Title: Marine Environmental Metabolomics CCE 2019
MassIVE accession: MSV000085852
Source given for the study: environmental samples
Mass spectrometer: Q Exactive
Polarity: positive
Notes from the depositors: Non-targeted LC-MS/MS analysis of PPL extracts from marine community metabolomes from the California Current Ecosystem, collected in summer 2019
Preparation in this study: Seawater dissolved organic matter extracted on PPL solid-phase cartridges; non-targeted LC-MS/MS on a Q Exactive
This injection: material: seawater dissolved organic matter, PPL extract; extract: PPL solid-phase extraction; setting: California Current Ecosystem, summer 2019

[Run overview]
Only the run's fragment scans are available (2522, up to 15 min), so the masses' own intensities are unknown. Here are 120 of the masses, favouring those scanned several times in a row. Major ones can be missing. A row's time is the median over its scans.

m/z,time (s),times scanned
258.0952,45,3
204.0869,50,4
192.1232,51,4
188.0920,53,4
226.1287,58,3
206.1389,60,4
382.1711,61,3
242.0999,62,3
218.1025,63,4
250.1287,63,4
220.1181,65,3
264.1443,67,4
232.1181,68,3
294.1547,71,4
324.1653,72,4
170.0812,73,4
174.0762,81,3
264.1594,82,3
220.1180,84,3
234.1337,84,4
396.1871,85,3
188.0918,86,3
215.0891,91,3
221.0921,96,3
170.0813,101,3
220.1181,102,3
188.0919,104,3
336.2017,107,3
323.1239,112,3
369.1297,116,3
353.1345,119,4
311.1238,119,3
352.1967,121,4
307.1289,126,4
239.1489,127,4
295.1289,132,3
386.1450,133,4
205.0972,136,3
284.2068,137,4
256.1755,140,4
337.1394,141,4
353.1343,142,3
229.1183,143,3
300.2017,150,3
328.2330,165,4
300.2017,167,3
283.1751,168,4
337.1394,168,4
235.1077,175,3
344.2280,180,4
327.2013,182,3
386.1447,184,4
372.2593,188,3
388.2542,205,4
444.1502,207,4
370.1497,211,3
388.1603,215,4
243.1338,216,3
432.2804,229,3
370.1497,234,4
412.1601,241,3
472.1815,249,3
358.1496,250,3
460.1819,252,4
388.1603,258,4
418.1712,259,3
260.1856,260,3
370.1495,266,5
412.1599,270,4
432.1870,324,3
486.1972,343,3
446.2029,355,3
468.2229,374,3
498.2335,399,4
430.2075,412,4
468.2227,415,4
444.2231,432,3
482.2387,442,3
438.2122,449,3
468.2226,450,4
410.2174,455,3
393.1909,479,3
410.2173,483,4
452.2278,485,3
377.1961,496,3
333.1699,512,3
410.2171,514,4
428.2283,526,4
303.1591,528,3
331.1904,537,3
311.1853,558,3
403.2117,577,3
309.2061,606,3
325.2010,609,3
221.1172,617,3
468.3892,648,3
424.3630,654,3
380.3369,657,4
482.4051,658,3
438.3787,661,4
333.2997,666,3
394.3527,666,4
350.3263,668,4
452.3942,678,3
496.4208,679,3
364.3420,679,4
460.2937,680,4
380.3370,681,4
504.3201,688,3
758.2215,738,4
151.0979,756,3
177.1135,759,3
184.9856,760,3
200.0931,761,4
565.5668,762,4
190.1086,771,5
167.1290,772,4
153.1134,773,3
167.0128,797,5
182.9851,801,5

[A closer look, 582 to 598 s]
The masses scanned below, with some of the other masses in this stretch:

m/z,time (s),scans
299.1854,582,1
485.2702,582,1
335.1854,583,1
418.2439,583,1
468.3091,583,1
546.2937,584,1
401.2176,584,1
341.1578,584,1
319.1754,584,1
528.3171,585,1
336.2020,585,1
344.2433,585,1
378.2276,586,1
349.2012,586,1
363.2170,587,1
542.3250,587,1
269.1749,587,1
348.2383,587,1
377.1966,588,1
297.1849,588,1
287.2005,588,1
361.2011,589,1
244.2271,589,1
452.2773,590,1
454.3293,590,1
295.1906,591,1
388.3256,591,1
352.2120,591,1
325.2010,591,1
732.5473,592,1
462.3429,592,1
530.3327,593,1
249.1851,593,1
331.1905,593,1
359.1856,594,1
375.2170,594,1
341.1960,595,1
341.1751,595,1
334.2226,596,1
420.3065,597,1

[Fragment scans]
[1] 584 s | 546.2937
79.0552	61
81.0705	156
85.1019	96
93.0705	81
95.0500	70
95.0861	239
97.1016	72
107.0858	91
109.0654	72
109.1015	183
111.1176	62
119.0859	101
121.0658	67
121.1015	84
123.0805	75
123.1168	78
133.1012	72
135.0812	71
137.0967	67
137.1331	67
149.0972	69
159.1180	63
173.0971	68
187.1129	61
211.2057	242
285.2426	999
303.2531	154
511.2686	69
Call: Tentatively the lipid SQMG 14:0 (C23H44O11S, [M+NH4]+). Estimated probability 0.52.
Fragment ions: 79.0552 C6H7+; 81.0705 C6H9+; 85.1019 C6H13+; 93.0705 C7H9+; 95.0500 C6H7O+; 95.0861 C7H11+; 97.1016 C7H13+; 107.0858 C8H11+; 109.0654 C7H9O+; 109.1015 C8H13+; 111.1176 C8H15+; 119.0859 C9H11+; 121.0658 C8H9O+; 121.1015 C9H13+; 123.0805 C8H11O+; 123.1168 C9H15+; 133.1012 C10H13+; 135.0812 C9H11O+; 137.0967 C9H13O+; 137.1331 C10H17+; 149.0972 C10H13O+; 159.1180 C12H15+; 173.0971 C12H13O+; 187.1129 C13H15O+; 211.2057 C14H27O+; 285.2426 C17H33O3+; 303.2531 C17H35O4+

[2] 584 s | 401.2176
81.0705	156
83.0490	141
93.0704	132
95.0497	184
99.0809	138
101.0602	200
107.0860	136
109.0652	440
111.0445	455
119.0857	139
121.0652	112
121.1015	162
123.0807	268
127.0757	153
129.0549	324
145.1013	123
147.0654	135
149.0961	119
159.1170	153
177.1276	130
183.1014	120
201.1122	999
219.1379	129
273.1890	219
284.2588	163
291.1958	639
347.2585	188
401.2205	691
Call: Composition C20H33O8+; not identified further. Estimated probability 0.91.
Fragment ions: 81.0705 C6H9+; 83.0490 C5H7O+; 93.0704 C7H9+; 95.0497 C6H7O+; 99.0809 C6H11O+; 101.0602 C5H9O2+; 107.0860 C8H11+; 109.0652 C7H9O+; 111.0445 C6H7O2+; 119.0857 C9H11+; 121.0652 C8H9O+; 121.1015 C9H13+; 123.0807 C8H11O+; 127.0757 C7H11O2+; 129.0549 C6H9O3+; 145.1013 C11H13+; 147.0654 C6H11O4+; 149.0961 C10H13O+; 159.1170 C12H15+; 177.1276 C12H17O+; 183.1014 C10H15O3+; 201.1122 C10H17O4+; 219.1379 C14H19O2+ loss of C6H14O6; 291.1958 C18H27O3+ loss of C2H6O5; 401.2205 C20H33O8+ precursor

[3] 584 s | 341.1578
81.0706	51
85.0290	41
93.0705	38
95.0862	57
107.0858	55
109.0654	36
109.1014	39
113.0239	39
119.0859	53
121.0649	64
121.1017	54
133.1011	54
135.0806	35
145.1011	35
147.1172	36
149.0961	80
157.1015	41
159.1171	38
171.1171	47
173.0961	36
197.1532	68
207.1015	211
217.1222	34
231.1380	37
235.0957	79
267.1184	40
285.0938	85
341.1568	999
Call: Likely formula C15H26O7 ([M+Na]+, ion C15H26NaO7+). Estimated probability 0.90. Class: Carboxylic acids and derivatives. Another ion of the same compound would help confirm this.
Fragment ions: 81.0706 C6H9+; 85.0290 C4H5O2+; 93.0705 C7H9+; 95.0862 C7H11+; 107.0858 C8H11+; 109.0654 C7H9O+; 109.1014 C8H13+; 113.0239 C5H5O3+; 119.0859 C9H11+; 121.0649 C8H9O+; 121.1017 C9H13+; 133.1011 C10H13+; 135.0806 C9H11O+; 145.1011 C11H13+; 147.1172 C11H15+; 149.0961 C10H13O+; 157.1015 C12H13+; 159.1171 C12H15+; 171.1171 C13H15+; 173.0961 C12H13O+; 207.1015 C12H15O3+; 217.1222 C14H17O2+; 235.0957 C11H16NaO4+ loss of C4H10O3; 341.1568 C15H26NaO7+ precursor

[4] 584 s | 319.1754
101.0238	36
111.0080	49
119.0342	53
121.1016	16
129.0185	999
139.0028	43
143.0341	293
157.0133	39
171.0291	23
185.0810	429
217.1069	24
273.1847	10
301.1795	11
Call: Appears at about the same time as scan 3, and together they fit one molecule, C15H26O7, as [M+Na]+ there and [M+H]+ here. So this ion is probably C15H27O7+.
Ranked candidates for C15H26O7 [M+H]+: CCCCOC(=O)CC(O)(CC(=O)OCCCC)C(=O)OC (in silico) 0.12; CCCCOC(=O)CC(O)(CC(=O)OC)C(=O)OCCCC (in silico) 0.07; CCCCOC(CC(=O)OC)(CC(=O)OCCC)C(=O)OC 0.03; none of these 0.78
Fragment ions: 111.0080 C5H3O3+; 119.0342 C4H7O4+; 129.0185 C5H5O4+ loss of C10H22O3; 143.0341 C6H7O4+ loss of C9H20O3; 185.0810 C9H13O4+ loss of C6H14O3

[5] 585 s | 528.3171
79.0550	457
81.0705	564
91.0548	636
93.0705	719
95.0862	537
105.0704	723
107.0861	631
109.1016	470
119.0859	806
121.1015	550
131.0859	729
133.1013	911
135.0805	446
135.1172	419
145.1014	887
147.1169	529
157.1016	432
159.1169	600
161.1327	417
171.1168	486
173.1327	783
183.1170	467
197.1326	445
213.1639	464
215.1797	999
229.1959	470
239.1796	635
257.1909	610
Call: Best ion formula, uncertain: C27H46NO9+. Estimated probability 0.60.
Fragment ions: 79.0550 C6H7+; 81.0705 C6H9+; 91.0548 C7H7+; 93.0705 C7H9+; 95.0862 C7H11+; 105.0704 C8H9+; 107.0861 C8H11+; 109.1016 C8H13+; 119.0859 C9H11+; 121.1015 C9H13+; 131.0859 C10H11+; 133.1013 C10H13+; 135.0805 C9H11O+; 135.1172 C10H15+; 145.1014 C11H13+; 147.1169 C11H15+; 157.1016 C12H13+; 159.1169 C12H15+; 161.1327 C12H17+; 171.1168 C13H15+; 173.1327 C13H17+; 183.1170 C14H15+; 197.1326 C15H17+; 213.1639 C16H21+; 215.1797 C16H23+; 229.1959 C17H25+; 239.1796 C18H23+; 257.1909 C18H25O+

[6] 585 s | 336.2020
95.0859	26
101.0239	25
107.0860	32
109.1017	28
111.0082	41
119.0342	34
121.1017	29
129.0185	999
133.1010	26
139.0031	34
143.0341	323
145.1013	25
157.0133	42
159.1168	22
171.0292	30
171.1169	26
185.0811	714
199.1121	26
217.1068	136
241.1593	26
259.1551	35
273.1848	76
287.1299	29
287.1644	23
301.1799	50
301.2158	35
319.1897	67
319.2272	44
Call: Appears at about the same time as scan 3, and the two masses fit one molecule, C15H26O7, as [M+Na]+ there and [M+NH4]+ here. So this ion is probably C15H30NO7+.
Ranked candidates for C15H26O7 [M+NH4]+: CCCCOC(=O)CC(O)(CC(=O)OCCCC)C(=O)OC (in silico) 0.08; CCCCOC(=O)CC(O)(CC(=O)OC)C(=O)OCCCC (in silico) 0.04; none of these 0.88
Fragment ions: 111.0082 C5H3O3+; 129.0185 C5H5O4+; 143.0341 C6H7O4+; 157.0133 C6H5O5+; 217.1068 C10H17O5+ loss of C5H13NO2

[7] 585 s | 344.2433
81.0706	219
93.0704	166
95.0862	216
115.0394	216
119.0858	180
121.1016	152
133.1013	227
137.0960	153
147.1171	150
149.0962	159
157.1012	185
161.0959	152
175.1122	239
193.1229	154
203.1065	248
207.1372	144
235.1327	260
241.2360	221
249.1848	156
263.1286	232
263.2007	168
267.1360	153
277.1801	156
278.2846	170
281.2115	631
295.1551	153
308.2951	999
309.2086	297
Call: Likely formula C18H30O5 ([M+NH4]+, ion C18H34NO5+). Estimated probability 0.85.
Fragment ions: 81.0706 C6H9+; 93.0704 C7H9+; 95.0862 C7H11+; 115.0394 C5H7O3+; 119.0858 C9H11+; 121.1016 C9H13+; 133.1013 C10H13+; 137.0960 C9H13O+; 147.1171 C11H15+; 149.0962 C10H13O+; 157.1012 C12H13+; 161.0959 C11H13O+; 175.1122 C12H15O+; 249.1848 C16H25O2+; 263.2007 C17H27O2+; 277.1801 C17H25O3+; 281.2115 C17H29O3+ loss of CH5NO2

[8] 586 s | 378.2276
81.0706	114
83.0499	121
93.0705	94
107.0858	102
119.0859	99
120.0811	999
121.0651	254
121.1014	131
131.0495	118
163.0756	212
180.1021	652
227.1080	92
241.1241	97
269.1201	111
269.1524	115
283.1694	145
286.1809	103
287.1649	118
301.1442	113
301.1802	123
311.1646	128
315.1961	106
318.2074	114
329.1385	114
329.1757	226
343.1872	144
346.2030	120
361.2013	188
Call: Composition C21H32NO5+; not identified further. Estimated probability 0.98.
Fragment ions: 81.0706 C6H9+; 83.0499 C5H7O+; 93.0705 C7H9+; 107.0858 C8H11+; 119.0859 C9H11+; 120.0811 C8H10N+; 121.0651 C8H9O+; 121.1014 C9H13+; 131.0495 C9H7O+; 163.0756 C10H11O2+; 180.1021 C10H14NO2+ loss of C11H18O3; 283.1694 C19H23O2+; 286.1809 C18H24NO2+ loss of C3H8O3; 287.1649 C18H23O3+ loss of C3H9NO2; 301.1442 C18H21O4+; 301.1802 C19H25O3+ loss of C2H7NO2; 311.1646 C20H23O3+; 315.1961 C20H27O3+ loss of CH5NO2; 318.2074 C19H28NO3+ loss of C2H4O2; 329.1757 C20H25O4+; 346.2030 C20H28NO4+ loss of CH4O; 361.2013 C21H29O5+ loss of NH3

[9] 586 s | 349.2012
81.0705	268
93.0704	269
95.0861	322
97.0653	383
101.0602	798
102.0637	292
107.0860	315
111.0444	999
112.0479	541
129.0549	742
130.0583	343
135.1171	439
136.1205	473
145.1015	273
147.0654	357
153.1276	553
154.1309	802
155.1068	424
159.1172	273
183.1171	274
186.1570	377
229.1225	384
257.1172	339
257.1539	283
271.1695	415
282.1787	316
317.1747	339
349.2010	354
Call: Likely formula C20H28O5 ([M+H]+, ion C20H29O5+). Estimated probability 0.84.
Fragment ions: 81.0705 C6H9+; 93.0704 C7H9+; 95.0861 C7H11+; 97.0653 C6H9O+; 101.0602 C5H9O2+; 107.0860 C8H11+; 111.0444 C6H7O2+; 129.0549 C6H9O3+; 135.1171 C10H15+; 145.1015 C11H13+; 147.0654 C6H11O4+; 153.1276 C10H17O+ loss of C10H12O4; 155.1068 C9H15O2+ loss of C11H14O3; 159.1172 C12H15+ loss of C8H14O5; 183.1171 C14H15+ loss of C6H14O5; 229.1225 C15H17O2+ loss of C5H12O3; 257.1539 C17H21O2+ loss of C3H8O3; 271.1695 C18H23O2+ loss of C2H6O3; 317.1747 C19H25O4+ loss of CH4O; 349.2010 C20H29O5+ precursor

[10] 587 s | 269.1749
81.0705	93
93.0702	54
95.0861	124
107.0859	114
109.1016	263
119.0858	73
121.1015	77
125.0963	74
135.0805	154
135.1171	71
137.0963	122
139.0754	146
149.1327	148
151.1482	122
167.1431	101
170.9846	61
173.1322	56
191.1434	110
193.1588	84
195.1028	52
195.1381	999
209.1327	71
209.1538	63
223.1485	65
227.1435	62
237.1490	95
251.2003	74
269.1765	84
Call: Likely formula C15H24O4 ([M+H]+, ion C15H25O4+). Estimated probability 0.89.
Fragment ions: 81.0705 C6H9+ loss of C9H16O4; 93.0702 C7H9+ loss of C8H16O4; 95.0861 C7H11+ loss of C8H14O4; 107.0859 C8H11+ loss of C7H14O4; 109.1016 C8H13+ loss of C7H12O4; 119.0858 C9H11+ loss of C6H14O4; 121.1015 C9H13+ loss of C6H12O4; 125.0963 C8H13O+ loss of C7H12O3; 135.0805 C9H11O+ loss of C6H14O3; 135.1171 C10H15+ loss of C5H10O4; 137.0963 C9H13O+ loss of C6H12O3; 139.0754 C8H11O2+ loss of C7H14O2; 149.1327 C11H17+ loss of C4H8O4; 151.1482 C11H19+ loss of C4H6O4; 167.1431 C11H19O+ loss of C4H6O3; 173.1322 C13H17+; 191.1434 C13H19O+ loss of C2H6O3; 193.1588 C13H21O+ loss of C2H4O3; 195.1028 C11H15O3+ loss of C4H10O; 195.1381 C12H19O2+ loss of C3H6O2; 209.1538 C13H21O2+ loss of C2H4O2; 237.1490 C14H21O3+ loss of CH4O; 269.1765 C15H25O4+ precursor

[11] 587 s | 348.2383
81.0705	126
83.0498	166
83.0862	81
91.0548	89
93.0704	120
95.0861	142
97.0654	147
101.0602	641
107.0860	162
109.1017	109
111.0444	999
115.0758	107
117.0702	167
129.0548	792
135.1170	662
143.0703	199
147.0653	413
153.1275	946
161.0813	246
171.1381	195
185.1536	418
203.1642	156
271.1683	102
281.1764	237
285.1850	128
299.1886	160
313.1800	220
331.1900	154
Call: Likely formula C17H30O6 ([M+NH4]+, ion C17H34NO6+). Estimated probability 0.97. Class: Fatty Acyls.
Fragment ions: 81.0705 C6H9+; 83.0498 C5H7O+; 83.0862 C6H11+; 91.0548 C7H7+; 93.0704 C7H9+; 95.0861 C7H11+; 97.0654 C6H9O+; 101.0602 C5H9O2+; 107.0860 C8H11+; 109.1017 C8H13+; 111.0444 C6H7O2+; 115.0758 C6H11O2+; 117.0702 C9H9+; 129.0548 C6H9O3+; 135.1170 C10H15+; 143.0703 C7H11O3+; 147.0653 C6H11O4+; 153.1275 C10H17O+ loss of C7H17NO5; 161.0813 C7H13O4+ loss of C10H21NO2; 171.1381 C10H19O2+ loss of C7H15NO4; 185.1536 C11H21O2+ loss of C6H13NO4; 203.1642 C11H23O3+ loss of C6H11NO3; 281.1764 C16H25O4+

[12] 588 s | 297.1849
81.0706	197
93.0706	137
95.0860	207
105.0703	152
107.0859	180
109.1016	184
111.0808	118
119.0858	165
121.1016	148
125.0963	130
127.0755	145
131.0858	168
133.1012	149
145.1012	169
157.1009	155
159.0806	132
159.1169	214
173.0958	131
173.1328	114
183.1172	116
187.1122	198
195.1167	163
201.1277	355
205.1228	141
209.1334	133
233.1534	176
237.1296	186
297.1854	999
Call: Composition C20H25O2+; not identified further. Estimated probability 1.00.
Fragment ions: 81.0706 C6H9+; 93.0706 C7H9+; 95.0860 C7H11+; 105.0703 C8H9+ loss of C12H16O2; 107.0859 C8H11+ loss of C12H14O2; 109.1016 C8H13+ loss of C12H12O2; 111.0808 C7H11O+ loss of C13H14O; 119.0858 C9H11+ loss of C11H14O2; 121.1016 C9H13+ loss of C11H12O2; 125.0963 C8H13O+ loss of C12H12O; 127.0755 C7H11O2+ loss of C13H14; 131.0858 C10H11+ loss of C10H14O2; 133.1012 C10H13+ loss of C10H12O2; 145.1012 C11H13+ loss of C9H12O2; 157.1009 C12H13+ loss of C8H12O2; 159.0806 C11H11O+ loss of C9H14O; 159.1169 C12H15+ loss of C8H10O2; 173.0958 C12H13O+ loss of C8H12O; 173.1328 C13H17+ loss of C7H8O2; 183.1172 C14H15+ loss of C6H10O2; 187.1122 C13H15O+ loss of C7H10O; 195.1167 C15H15+ loss of C5H10O2; 201.1277 C14H17O+ loss of C6H8O; 205.1228 C13H17O2+ loss of C7H8; 209.1334 C16H17+ loss of C4H8O2; 233.1534 C15H21O2+ loss of C5H4; 297.1854 C20H25O2+ precursor

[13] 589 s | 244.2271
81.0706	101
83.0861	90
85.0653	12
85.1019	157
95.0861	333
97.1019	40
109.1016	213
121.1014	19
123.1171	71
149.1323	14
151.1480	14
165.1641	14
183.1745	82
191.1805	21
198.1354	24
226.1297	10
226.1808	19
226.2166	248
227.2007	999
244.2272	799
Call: [M+H]+ of C14H29NO2; a weak lead is N-lauroylethanolamine, CCCCCCCCCCCC(=O)NCCO or something close to it. Estimated probability 0.52. Class: Organonitrogen compounds.
Fragment ions: 81.0706 C6H9+; 83.0861 C6H11+ loss of C8H19NO2; 85.1019 C6H13+ loss of C8H17NO2; 95.0861 C7H11+; 97.1019 C7H13+ loss of C7H17NO2; 109.1016 C8H13+; 123.1171 C9H15+; 183.1745 C12H23O+ loss of C2H7NO; 226.2166 C14H28NO+ loss of H2O; 227.2007 C14H27O2+ loss of NH3; 244.2272 C14H30NO2+ precursor

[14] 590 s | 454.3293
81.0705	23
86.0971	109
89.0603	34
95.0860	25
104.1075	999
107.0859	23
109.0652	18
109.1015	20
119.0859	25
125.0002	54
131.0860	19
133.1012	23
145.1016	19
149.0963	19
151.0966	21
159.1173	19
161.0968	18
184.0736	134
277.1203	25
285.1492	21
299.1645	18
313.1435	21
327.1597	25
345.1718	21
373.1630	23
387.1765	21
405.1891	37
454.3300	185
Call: Probably LPC O-14:0, C22H48NO6P, as [M+H]+. Estimated probability 0.72.
Fragment ions: 86.0971 C5H12N+; 104.1075 C5H14NO+; 125.0002 C2H6O4P+; 184.0736 C5H15NO4P+; 454.3300 C22H49NO6P+ precursor

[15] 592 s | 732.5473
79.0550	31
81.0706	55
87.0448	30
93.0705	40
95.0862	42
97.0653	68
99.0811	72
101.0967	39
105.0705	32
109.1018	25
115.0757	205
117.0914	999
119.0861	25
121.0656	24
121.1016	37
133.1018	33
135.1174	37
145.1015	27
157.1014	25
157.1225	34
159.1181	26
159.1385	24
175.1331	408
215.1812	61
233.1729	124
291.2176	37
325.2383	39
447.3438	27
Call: [M+NH4]+ of C36H74O13; best candidate, uncertain: PPG (12), CC(O)COC(C)COC(C)COC(C)COC(C)COC(C)COC(C)COC(C)COC(C)COC(C)COC(C)COC(C)CO. Estimated probability 0.66. Class: Organooxygen compounds.
Ranked candidates for C36H74O13 [M+NH4]+: PPG (12), CC(O)COC(C)COC(C)COC(C)COC(C)COC(C)COC(C)COC(C)COC(C)COC(C)COC(C)COC(C)CO 0.66; OCCCOCCCOCCCOCCCOCCCOCCCOCCCOCCCOCCCOCCCOCCCOCCCO 0.05; none of these 0.29
Fragment ions: 81.0706 C6H9+; 93.0705 C7H9+; 95.0862 C7H11+; 97.0653 C6H9O+; 99.0811 C6H11O+; 115.0757 C6H11O2+; 117.0914 C6H13O2+; 175.1331 C9H19O3+

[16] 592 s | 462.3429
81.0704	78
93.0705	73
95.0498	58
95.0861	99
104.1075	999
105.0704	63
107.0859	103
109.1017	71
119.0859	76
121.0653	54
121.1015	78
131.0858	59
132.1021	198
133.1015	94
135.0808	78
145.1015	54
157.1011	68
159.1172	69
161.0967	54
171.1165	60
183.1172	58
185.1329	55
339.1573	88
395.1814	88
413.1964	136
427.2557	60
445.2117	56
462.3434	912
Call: [M+H]+ of C24H47NO7; a weak lead is LDGCC 14:0, CCCCCCCCCCCCCC(=O)OCC(O)COC(OCC[N+](C)(C)C)C(=O)[O-] or something close to it. Estimated probability 0.62.
Ranked candidates for C24H47NO7 [M+H]+: LDGCC 14:0, CCCCCCCCCCCCCC(=O)OCC(O)COC(OCC[N+](C)(C)C)C(=O)[O-] 0.42; none of these 0.58
Fragment ions: 81.0704 C6H9+; 93.0705 C7H9+; 95.0498 C6H7O+; 95.0861 C7H11+; 104.1075 C5H14NO+; 105.0704 C8H9+; 107.0859 C8H11+; 109.1017 C8H13+; 119.0859 C9H11+; 121.0653 C8H9O+; 121.1015 C9H13+; 131.0858 C10H11+; 132.1021 C6H14NO2+; 133.1015 C10H13+; 135.0808 C9H11O+; 145.1015 C11H13+; 157.1011 C12H13+; 159.1172 C12H15+; 161.0967 C11H13O+; 171.1165 C13H15+; 183.1172 C14H15+; 185.1329 C14H17+; 462.3434 C24H48NO7+ precursor

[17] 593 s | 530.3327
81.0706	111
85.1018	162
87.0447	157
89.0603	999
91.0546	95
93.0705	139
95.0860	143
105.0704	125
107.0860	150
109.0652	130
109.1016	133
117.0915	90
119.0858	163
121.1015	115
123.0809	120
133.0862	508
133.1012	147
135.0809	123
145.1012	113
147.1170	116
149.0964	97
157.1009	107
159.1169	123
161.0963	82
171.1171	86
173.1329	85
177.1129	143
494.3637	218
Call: Best ion formula, uncertain: C27H48NO9+. Estimated probability 0.81.
Fragment ions: 81.0706 C6H9+; 85.1018 C6H13+; 87.0447 C4H7O2+; 89.0603 C4H9O2+; 91.0546 C7H7+; 93.0705 C7H9+; 95.0860 C7H11+; 105.0704 C8H9+; 107.0860 C8H11+; 109.0652 C7H9O+; 109.1016 C8H13+; 117.0915 C6H13O2+; 119.0858 C9H11+; 121.1015 C9H13+; 123.0809 C8H11O+; 133.0862 C6H13O3+; 133.1012 C10H13+; 135.0809 C9H11O+; 145.1012 C11H13+; 147.1170 C11H15+; 149.0964 C10H13O+; 157.1009 C12H13+; 159.1169 C12H15+; 161.0963 C11H13O+; 171.1171 C13H15+; 173.1329 C13H17+; 177.1129 C8H17O4+

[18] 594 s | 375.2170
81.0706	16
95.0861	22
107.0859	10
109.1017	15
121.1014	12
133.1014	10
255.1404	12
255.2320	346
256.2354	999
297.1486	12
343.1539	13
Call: Best ion formula, uncertain: C22H31O5+. Much of the strong signal is not assigned to this ion.

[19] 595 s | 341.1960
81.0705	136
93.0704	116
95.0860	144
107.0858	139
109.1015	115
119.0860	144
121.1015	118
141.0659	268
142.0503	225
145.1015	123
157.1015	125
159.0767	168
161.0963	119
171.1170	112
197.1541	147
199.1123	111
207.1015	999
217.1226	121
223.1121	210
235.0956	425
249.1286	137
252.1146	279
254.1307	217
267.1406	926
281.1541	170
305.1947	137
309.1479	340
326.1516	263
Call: Composition C18H29O6+; not identified further. A better scan would help confirm this.

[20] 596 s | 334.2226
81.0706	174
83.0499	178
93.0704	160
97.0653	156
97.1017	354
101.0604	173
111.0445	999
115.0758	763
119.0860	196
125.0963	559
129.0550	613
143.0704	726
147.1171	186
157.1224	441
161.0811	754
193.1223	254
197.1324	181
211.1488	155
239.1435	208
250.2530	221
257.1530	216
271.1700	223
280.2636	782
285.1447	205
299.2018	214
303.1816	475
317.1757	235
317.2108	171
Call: Likely formula C16H28O6 ([M+NH4]+, ion C16H32NO6+). Estimated probability 0.96. Class: Fatty Acyls.
Fragment ions: 81.0706 C6H9+; 83.0499 C5H7O+; 93.0704 C7H9+; 97.0653 C6H9O+; 97.1017 C7H13+; 101.0604 C5H9O2+; 111.0445 C6H7O2+; 115.0758 C6H11O2+; 119.0860 C9H11+; 125.0963 C8H13O+; 129.0550 C6H9O3+; 143.0704 C7H11O3+ loss of C9H21NO3; 147.1171 C11H15+; 157.1224 C9H17O2+ loss of C7H15NO4; 161.0811 C7H13O4+ loss of C9H19NO2; 303.1816 C15H27O6+ loss of CH5N

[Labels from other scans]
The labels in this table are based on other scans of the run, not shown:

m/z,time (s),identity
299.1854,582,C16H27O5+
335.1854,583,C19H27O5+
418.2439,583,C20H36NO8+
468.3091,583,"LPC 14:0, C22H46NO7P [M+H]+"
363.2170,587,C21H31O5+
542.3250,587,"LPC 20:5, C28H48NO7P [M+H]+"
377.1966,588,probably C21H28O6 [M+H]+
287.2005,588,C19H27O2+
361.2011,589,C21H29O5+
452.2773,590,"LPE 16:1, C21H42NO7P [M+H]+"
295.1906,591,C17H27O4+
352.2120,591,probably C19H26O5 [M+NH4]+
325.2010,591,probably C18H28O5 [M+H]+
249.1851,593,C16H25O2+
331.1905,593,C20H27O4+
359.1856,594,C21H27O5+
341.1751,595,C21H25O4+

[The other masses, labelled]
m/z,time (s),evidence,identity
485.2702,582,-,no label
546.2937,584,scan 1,"tentatively SQMG 14:0, C23H44O11S [M+NH4]+"
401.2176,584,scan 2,C20H33O8+
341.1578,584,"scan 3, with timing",probably [M+Na]+ of the molecule that gives 319.1754 (C15H26O7)
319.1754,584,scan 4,probably C15H26O7 [M+H]+
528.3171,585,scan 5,tentatively C27H46NO9+
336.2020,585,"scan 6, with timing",probably [M+NH4]+ of the molecule that gives 319.1754 (C15H26O7)
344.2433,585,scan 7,probably C18H30O5 [M+NH4]+
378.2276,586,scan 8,C21H32NO5+
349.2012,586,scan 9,probably C20H28O5 [M+H]+
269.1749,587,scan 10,probably C15H24O4 [M+H]+
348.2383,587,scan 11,probably C17H30O6 [M+NH4]+
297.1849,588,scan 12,C20H25O2+
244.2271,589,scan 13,"tentatively N-lauroylethanolamine or an isomer, C14H29NO2 [M+H]+"
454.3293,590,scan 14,"likely LPC O-14:0, C22H48NO6P [M+H]+"
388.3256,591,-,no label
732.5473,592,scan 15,"tentatively PPG (12), C36H74O13 [M+NH4]+, usually a lab contaminant"
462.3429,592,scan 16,"tentatively LDGCC 14:0 or an isomer, C24H47NO7 [M+H]+"
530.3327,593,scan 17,tentatively C27H48NO9+
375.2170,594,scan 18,tentatively C22H31O5+ (the spectrum may be mixed)
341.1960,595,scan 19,probably C18H29O6+
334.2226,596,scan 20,probably C16H28O6 [M+NH4]+
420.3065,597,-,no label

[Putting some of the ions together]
- At 584 s, 3 masses probably come from one molecule, C15H26O7: 319.1754 [M+H]+, 341.1578 [M+Na]+ and 336.2020 [M+NH4]+.